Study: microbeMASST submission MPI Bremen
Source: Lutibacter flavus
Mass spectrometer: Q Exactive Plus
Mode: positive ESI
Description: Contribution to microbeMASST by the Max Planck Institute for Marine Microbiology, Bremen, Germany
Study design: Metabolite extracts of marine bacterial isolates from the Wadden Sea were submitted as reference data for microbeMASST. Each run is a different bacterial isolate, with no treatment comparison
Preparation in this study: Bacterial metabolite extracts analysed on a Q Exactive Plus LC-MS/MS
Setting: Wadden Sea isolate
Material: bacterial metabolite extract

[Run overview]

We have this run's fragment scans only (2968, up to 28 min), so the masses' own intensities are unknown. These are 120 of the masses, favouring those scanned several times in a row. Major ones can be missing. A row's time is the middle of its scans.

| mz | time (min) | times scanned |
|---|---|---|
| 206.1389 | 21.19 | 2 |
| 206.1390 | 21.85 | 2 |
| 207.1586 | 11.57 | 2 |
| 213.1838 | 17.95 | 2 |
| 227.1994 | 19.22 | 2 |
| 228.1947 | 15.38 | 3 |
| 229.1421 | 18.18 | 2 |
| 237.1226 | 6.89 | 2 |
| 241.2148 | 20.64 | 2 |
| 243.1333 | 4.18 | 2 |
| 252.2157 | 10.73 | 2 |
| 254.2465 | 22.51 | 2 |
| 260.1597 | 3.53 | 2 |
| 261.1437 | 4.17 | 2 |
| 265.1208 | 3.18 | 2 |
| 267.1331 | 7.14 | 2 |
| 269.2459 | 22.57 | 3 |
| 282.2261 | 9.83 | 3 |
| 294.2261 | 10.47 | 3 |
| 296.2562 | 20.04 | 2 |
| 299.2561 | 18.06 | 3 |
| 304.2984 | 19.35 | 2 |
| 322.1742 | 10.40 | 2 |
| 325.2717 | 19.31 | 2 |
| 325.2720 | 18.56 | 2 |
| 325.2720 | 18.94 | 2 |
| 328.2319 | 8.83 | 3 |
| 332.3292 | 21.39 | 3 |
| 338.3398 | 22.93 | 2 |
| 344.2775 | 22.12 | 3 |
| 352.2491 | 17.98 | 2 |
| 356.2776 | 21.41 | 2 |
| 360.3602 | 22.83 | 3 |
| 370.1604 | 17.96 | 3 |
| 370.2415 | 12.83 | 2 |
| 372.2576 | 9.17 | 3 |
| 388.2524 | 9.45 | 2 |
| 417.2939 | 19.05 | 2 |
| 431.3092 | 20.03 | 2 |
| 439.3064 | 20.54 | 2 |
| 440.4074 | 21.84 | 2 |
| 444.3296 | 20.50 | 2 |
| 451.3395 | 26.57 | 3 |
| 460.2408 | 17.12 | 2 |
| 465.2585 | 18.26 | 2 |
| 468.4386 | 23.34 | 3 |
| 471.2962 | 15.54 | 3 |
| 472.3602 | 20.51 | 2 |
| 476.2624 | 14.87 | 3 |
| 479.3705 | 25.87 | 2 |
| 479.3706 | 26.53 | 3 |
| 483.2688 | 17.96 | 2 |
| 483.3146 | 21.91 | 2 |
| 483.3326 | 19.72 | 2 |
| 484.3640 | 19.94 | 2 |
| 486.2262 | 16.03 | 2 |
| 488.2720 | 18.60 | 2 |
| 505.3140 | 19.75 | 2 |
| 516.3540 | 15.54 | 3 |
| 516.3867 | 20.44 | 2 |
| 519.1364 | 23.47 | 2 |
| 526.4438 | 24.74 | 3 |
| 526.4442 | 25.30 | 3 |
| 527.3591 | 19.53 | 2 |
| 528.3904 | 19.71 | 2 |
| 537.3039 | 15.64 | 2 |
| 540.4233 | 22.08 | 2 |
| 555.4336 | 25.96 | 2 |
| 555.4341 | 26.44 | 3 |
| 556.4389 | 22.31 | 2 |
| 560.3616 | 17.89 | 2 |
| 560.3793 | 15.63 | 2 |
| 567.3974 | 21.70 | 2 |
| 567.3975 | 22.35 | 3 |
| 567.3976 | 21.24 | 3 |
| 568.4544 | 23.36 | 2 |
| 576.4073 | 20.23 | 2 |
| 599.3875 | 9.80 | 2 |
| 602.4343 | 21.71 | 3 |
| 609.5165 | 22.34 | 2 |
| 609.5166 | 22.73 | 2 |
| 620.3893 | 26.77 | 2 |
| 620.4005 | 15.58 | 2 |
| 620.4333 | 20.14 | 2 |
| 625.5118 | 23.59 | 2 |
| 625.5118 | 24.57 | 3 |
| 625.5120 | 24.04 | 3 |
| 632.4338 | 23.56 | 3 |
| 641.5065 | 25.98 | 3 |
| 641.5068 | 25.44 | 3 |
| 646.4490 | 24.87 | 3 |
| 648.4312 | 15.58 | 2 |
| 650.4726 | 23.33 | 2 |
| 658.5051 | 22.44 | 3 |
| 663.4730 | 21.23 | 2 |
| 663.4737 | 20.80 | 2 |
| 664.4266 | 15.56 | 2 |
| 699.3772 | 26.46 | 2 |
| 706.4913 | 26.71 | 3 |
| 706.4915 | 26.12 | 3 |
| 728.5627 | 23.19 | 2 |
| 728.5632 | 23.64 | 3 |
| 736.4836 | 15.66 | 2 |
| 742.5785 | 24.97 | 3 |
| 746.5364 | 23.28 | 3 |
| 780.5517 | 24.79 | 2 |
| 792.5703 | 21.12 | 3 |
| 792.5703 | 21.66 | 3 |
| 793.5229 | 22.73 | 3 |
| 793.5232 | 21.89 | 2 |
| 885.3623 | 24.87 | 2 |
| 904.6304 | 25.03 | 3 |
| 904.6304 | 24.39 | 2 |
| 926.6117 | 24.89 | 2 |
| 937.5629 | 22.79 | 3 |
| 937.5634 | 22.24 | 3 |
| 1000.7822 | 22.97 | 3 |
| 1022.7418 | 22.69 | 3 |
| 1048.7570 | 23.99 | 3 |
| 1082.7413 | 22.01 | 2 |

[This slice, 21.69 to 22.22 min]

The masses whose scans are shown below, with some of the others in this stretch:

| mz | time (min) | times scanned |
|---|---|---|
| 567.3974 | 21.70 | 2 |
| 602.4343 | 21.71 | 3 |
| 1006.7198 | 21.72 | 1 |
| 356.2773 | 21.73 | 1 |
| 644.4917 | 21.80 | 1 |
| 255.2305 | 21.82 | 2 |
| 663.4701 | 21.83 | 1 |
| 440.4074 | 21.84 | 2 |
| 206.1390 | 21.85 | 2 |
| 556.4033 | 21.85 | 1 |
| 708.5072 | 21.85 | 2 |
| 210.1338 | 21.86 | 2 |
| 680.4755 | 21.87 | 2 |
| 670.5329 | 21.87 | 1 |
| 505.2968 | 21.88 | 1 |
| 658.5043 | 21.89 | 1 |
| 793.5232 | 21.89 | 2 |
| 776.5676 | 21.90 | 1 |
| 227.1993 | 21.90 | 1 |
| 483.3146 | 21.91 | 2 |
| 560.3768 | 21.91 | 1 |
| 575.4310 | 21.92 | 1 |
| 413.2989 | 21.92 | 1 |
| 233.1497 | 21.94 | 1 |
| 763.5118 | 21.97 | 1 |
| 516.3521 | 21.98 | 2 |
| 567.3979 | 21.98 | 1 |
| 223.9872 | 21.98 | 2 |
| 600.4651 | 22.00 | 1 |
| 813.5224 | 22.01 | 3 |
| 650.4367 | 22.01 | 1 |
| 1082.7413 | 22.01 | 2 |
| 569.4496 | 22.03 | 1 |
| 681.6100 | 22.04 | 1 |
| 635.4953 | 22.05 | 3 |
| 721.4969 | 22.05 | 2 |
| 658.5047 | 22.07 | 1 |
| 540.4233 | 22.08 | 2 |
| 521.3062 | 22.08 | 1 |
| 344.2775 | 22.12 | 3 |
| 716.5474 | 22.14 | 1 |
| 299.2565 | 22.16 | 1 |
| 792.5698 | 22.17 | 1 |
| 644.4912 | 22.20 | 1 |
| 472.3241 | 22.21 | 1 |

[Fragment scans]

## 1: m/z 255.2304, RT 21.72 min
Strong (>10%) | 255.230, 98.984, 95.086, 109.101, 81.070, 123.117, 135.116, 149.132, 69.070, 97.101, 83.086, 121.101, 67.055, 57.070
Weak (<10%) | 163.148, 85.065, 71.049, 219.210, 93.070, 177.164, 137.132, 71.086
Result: Ion formula C16H31O2+; adduct and structure open. Estimated probability 1.00.

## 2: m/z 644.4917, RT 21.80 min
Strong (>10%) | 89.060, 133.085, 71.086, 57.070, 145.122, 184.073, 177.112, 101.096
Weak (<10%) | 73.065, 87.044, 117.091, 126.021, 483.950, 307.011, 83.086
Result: Tentatively CCCCCCCCCCCCOCCOCCOCCOCCOCCOCCOCCOCCOCCOCCO or a related isomer (C32H66O11, [M+NH4]+). Estimated probability 0.51.

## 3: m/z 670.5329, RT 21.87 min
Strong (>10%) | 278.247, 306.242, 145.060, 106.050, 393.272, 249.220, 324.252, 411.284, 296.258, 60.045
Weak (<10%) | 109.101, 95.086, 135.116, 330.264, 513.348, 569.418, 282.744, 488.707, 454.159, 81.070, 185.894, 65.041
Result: C37H72N3O7+; most likely C37H68N2O7 as [M+NH4]+. No structure assigned. Estimated probability 0.99.

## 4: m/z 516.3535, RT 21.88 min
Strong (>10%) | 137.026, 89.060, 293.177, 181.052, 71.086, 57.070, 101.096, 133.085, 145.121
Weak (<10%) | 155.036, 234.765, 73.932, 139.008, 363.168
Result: C24H54NO8S+; most likely C24H50O8S as [M+NH4]+. No structure assigned. Estimated probability 0.82.

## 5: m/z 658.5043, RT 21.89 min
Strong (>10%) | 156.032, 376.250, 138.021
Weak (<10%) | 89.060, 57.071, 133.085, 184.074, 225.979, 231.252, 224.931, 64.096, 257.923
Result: Candidate ion formulas, none certain: C37H72NO6S+ 0.83. Fragments with one fitting formula: 89.060 C4H9O2+.

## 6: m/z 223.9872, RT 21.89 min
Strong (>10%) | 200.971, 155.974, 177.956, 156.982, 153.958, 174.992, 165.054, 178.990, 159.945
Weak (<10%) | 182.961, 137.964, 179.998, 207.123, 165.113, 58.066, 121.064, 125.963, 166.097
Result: Likely inorganic or metal-containing ion. Estimated probability 0.80.

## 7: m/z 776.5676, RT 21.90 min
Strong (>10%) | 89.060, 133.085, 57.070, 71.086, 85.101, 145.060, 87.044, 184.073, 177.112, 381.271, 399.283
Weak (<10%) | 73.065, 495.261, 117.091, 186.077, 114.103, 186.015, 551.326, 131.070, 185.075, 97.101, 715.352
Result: C38H82NO14+; most likely C38H78O14 as [M+NH4]+. No structure assigned. Estimated probability 0.89.
Candidates for C38H78O14 [M+NH4]+, with the chance of each: CCCCCCCCCCCCOCCOCCOCCOCCOCCOCCOCCOCCOCCOCCOCCOCCOCCO 0.47; something else 0.53

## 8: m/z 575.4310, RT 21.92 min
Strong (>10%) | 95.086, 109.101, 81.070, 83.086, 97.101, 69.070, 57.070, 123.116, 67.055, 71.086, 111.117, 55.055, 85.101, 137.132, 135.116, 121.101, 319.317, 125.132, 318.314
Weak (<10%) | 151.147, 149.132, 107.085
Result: Best ion formula, uncertain: C32H63O6S+. This ion alone may not settle the call. Estimated probability 0.81.

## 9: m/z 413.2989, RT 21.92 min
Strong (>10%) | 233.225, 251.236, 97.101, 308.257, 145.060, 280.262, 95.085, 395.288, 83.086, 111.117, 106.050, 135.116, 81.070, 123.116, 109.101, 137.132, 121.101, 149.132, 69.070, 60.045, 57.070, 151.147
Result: Best ion formula, uncertain: C22H41N2O5+. Estimated probability 0.81.

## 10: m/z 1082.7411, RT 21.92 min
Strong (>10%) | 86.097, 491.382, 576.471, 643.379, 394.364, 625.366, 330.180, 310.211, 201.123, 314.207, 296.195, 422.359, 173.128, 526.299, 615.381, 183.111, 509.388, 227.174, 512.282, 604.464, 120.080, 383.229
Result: Fragments with one fitting formula: 173.128 C8H17N2O2+, 120.080 C8H10N+, 86.097 C5H12N+. Often a marker: 86.097 (leucine or isoleucine immonium); isomers are possible.

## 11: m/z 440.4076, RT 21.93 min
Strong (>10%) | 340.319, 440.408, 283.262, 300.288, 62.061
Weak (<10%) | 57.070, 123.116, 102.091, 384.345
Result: C27H54NO3+; most likely C27H53NO3 as [M+H]+. No structure assigned. Estimated probability 0.97. Likely class: Fatty Acyls.
Candidates for C27H53NO3 [M+H]+, with the chance of each: CCCCCCCCCCCCCCCC(=O)OCCN1C(C)(C)CC(O)CC1(C)C (in silico) 0.20; something else 0.80

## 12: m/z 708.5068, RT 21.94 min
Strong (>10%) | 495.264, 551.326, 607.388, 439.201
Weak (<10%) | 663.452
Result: Candidate ion formulas, none certain: C46H66N3O3+ 0.21.

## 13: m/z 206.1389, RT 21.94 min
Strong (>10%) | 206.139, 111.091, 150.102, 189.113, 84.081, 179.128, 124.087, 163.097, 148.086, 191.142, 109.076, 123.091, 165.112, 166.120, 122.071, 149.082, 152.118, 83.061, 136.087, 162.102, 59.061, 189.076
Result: Ion formula C10H16N5+; adduct and structure open. Estimated probability 0.93.

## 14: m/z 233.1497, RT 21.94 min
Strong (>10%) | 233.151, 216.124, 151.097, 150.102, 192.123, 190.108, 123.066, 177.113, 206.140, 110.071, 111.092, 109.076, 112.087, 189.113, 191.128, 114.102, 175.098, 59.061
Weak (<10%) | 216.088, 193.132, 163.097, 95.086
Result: Ion formula C11H17N6+; adduct and structure open. Estimated probability 0.99.

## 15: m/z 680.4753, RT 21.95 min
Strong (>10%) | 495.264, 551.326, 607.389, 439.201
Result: [M+NH4]+ of C42H63O4P; best candidate, uncertain: Tris(2,4-di-tert-butylphenyl)phosphate, CC(C)(C)c1ccc(OP(=O)(Oc2ccc(C(C)(C)C)cc2C(C)(C)C)Oc2ccc(C(C)(C)C)cc2C(C)(C)C)c(C(C)(C)C)c1. Estimated probability 0.64. Likely class: Organic phosphoric acids and derivatives.
Candidates for C42H63O4P [M+NH4]+, with the chance of each: Tris(2,4-di-tert-butylphenyl)phosphate, CC(C)(C)c1ccc(OP(=O)(Oc2ccc(C(C)(C)C)cc2C(C)(C)C)Oc2ccc(C(C)(C)C)cc2C(C)(C)C)c(C(C)(C)C)c1 0.64; something else 0.36

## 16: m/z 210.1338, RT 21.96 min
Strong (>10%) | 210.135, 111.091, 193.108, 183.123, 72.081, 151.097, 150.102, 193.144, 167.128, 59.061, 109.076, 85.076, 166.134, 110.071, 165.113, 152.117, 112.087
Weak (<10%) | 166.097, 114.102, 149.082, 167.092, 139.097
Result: C9H16N5O+; most likely C9H15N5O as [M+H]+. No structure assigned. Estimated probability 0.76.

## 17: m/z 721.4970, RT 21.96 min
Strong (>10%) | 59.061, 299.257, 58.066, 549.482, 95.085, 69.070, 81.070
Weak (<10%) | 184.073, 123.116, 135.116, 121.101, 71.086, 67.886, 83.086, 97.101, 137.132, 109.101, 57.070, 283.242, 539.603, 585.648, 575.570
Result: Best ion formula, uncertain: C38H74O10P+.

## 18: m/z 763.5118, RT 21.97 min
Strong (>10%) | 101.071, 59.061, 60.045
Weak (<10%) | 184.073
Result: Fragments with one fitting formula: 101.071 C4H9N2O+, 60.045 C2H6NO+, 59.061 C2H7N2+.

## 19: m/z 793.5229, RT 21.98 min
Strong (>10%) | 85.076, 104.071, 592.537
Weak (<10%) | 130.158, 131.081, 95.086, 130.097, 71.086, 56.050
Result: Fragments with one fitting formula: 131.081 C5H11N2O2+, 130.158 C8H20N+, 104.071 C4H10NO2+, 85.076 C4H9N2+.

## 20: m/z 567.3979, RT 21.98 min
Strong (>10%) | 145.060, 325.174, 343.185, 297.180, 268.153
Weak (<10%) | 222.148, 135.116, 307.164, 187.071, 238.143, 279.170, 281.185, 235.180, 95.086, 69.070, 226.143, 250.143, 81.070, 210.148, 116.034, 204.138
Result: Best ion formula, uncertain: C31H55N2O7+. Estimated probability 0.81.

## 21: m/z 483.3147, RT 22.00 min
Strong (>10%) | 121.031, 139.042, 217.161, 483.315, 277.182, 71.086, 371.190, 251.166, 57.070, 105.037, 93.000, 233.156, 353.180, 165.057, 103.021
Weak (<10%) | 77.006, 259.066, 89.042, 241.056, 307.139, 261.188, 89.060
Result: Best ion formula, uncertain: C24H51O5S2+. Estimated probability 0.56.
Candidates for C24H50O5S2 [M+H]+, with the chance of each: CCCCC(CC)COCCS(=O)CCOCCS(=O)CCOCC(CC)CCCC (in silico) 0.09; CCCCCCCCOCCS(=O)CCOCCS(=O)CCOCCCCCCCC (in silico) 0.03; something else 0.88

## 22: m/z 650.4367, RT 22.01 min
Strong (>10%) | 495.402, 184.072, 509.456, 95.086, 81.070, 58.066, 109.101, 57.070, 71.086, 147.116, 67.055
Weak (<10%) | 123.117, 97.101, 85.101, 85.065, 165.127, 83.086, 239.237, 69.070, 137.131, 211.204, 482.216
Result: Tentatively CCCCCCCCCCCCCCCC(=O)OC(COC(=O)CCCCC)COP(=O)(O)OCCNC(=O)CCCCC or a related isomer (C33H64NO9P, [M+H]+). Estimated probability 0.51.

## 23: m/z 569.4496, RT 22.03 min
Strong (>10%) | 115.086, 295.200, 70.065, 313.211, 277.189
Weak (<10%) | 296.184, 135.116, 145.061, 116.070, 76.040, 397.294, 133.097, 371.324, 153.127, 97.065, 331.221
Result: C32H61N2O6+; most likely C32H60N2O6 as [M+H]+. No structure assigned. Estimated probability 0.93.

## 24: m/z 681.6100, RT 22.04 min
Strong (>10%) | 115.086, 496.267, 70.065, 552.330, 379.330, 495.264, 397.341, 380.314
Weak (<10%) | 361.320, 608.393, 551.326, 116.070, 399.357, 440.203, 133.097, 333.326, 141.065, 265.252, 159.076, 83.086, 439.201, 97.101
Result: C41H81N2O5+; most likely C41H80N2O5 as [M+H]+. No structure assigned. Estimated probability 1.00.
Candidates for C41H80N2O5 [M+H]+, with the chance of each: CCCCCCCCCCCCCCCCCC(=O)OC(CCCCCCCCCCCCCCC)CC(=O)NC(CCCN)C(=O)O 0.43; CCCCCCCCCCCCCCCCCC(=O)OC(CCCCCCCCC)CCCCCCCC(=O)NC(CCCN)C(=O)O 0.06; something else 0.51

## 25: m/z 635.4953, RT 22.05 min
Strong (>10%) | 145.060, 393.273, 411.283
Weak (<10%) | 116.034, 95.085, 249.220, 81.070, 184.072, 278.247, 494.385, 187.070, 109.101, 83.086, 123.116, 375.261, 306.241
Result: Best ion formula, uncertain: C37H67N2O6+. Estimated probability 0.68.
Candidates for C37H68N2O7 [M+H-H2O]+, with the chance of each: CC(C)CCCCCCCC=CCCC(=O)OC(CCCCCCCCCCCC(C)C)CC(=O)NCC(=O)NC(CO)C(=O)O 0.25; CCCCCCCC=CC(CCCCCCC(=O)NCC(=O)NC(CO)C(=O)O)OC(=O)CCCCCCCCCCCCCC 0.07; something else 0.68

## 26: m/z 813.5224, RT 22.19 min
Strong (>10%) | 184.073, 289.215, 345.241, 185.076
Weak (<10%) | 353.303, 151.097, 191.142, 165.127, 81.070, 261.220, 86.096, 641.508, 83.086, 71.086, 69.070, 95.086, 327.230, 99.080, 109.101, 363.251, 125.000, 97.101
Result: Fragments with one fitting formula: 165.127 C11H17O+, 81.070 C6H9+.

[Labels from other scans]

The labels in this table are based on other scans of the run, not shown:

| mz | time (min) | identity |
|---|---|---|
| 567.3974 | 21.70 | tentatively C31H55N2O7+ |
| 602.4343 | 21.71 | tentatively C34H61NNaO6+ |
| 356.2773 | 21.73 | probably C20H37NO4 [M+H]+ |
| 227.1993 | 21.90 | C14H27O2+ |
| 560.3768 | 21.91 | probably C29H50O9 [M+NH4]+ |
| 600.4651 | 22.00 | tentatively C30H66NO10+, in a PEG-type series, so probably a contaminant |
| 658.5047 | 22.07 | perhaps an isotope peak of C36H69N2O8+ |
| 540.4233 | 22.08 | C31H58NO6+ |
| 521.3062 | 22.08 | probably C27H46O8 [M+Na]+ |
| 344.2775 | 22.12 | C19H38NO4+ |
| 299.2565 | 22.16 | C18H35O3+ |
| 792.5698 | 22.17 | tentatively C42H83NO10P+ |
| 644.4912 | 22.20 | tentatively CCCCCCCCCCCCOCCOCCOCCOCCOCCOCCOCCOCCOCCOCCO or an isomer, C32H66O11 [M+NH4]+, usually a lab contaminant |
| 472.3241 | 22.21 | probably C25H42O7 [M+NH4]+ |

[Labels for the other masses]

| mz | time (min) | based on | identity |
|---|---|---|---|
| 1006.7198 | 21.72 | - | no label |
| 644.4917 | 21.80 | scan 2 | tentatively CCCCCCCCCCCCOCCOCCOCCOCCOCCOCCOCCOCCOCCOCCO or an isomer, C32H66O11 [M+NH4]+, usually a lab contaminant |
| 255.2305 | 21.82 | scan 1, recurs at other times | C16H31O2+ (perhaps background, or a peak's tail) |
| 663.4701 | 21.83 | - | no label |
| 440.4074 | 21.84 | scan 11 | probably C27H53NO3 [M+H]+ |
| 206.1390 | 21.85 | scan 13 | C10H16N5+ |
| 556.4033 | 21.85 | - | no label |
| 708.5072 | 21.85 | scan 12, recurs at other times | no label (perhaps background, or a peak's tail) |
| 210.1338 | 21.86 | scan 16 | probably C9H15N5O [M+H]+ |
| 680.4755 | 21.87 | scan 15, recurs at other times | tentatively Tris(2,4-di-tert-butylphenyl)phosphate, C42H63O4P [M+NH4]+, usually a lab contaminant (perhaps background, or a peak's tail) |
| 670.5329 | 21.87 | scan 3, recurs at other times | probably C37H68N2O7 [M+NH4]+ (perhaps background, or a peak's tail) |
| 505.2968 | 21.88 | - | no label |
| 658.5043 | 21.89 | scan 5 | no label |
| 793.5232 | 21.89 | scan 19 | no label |
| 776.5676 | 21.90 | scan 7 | probably C38H78O14 [M+NH4]+ |
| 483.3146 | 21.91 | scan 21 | tentatively C24H51O5S2+ |
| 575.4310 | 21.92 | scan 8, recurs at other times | tentatively C32H63O6S+ (perhaps background, or a peak's tail) |
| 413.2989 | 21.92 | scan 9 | tentatively C22H41N2O5+ |
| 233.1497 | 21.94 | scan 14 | C11H17N6+ |
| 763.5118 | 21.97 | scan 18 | no label |
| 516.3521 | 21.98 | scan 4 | probably C24H50O8S [M+NH4]+ |
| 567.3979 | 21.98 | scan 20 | tentatively C31H55N2O7+ |
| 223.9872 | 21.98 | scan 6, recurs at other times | probably an inorganic or metal-containing ion (perhaps background, or a peak's tail) |
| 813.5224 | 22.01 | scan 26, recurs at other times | no label (perhaps background, or a peak's tail) |
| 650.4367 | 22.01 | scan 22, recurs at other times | tentatively CCCCCCCCCCCCCCCC(=O)OC(COC(=O)CCCCC)COP(=O)(O)OCCNC(=O)CCCCC or an isomer, C33H64NO9P [M+H]+ (perhaps background, or a peak's tail) |
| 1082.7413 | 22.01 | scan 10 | no label |
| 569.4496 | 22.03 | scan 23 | probably C32H60N2O6 [M+H]+ |
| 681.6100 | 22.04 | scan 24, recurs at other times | probably C41H80N2O5 [M+H]+ (perhaps background, or a peak's tail) |
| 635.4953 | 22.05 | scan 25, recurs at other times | tentatively C37H67N2O6+ (perhaps background, or a peak's tail) |
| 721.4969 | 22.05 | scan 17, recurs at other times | tentatively C38H74O10P+ (perhaps background, or a peak's tail) |
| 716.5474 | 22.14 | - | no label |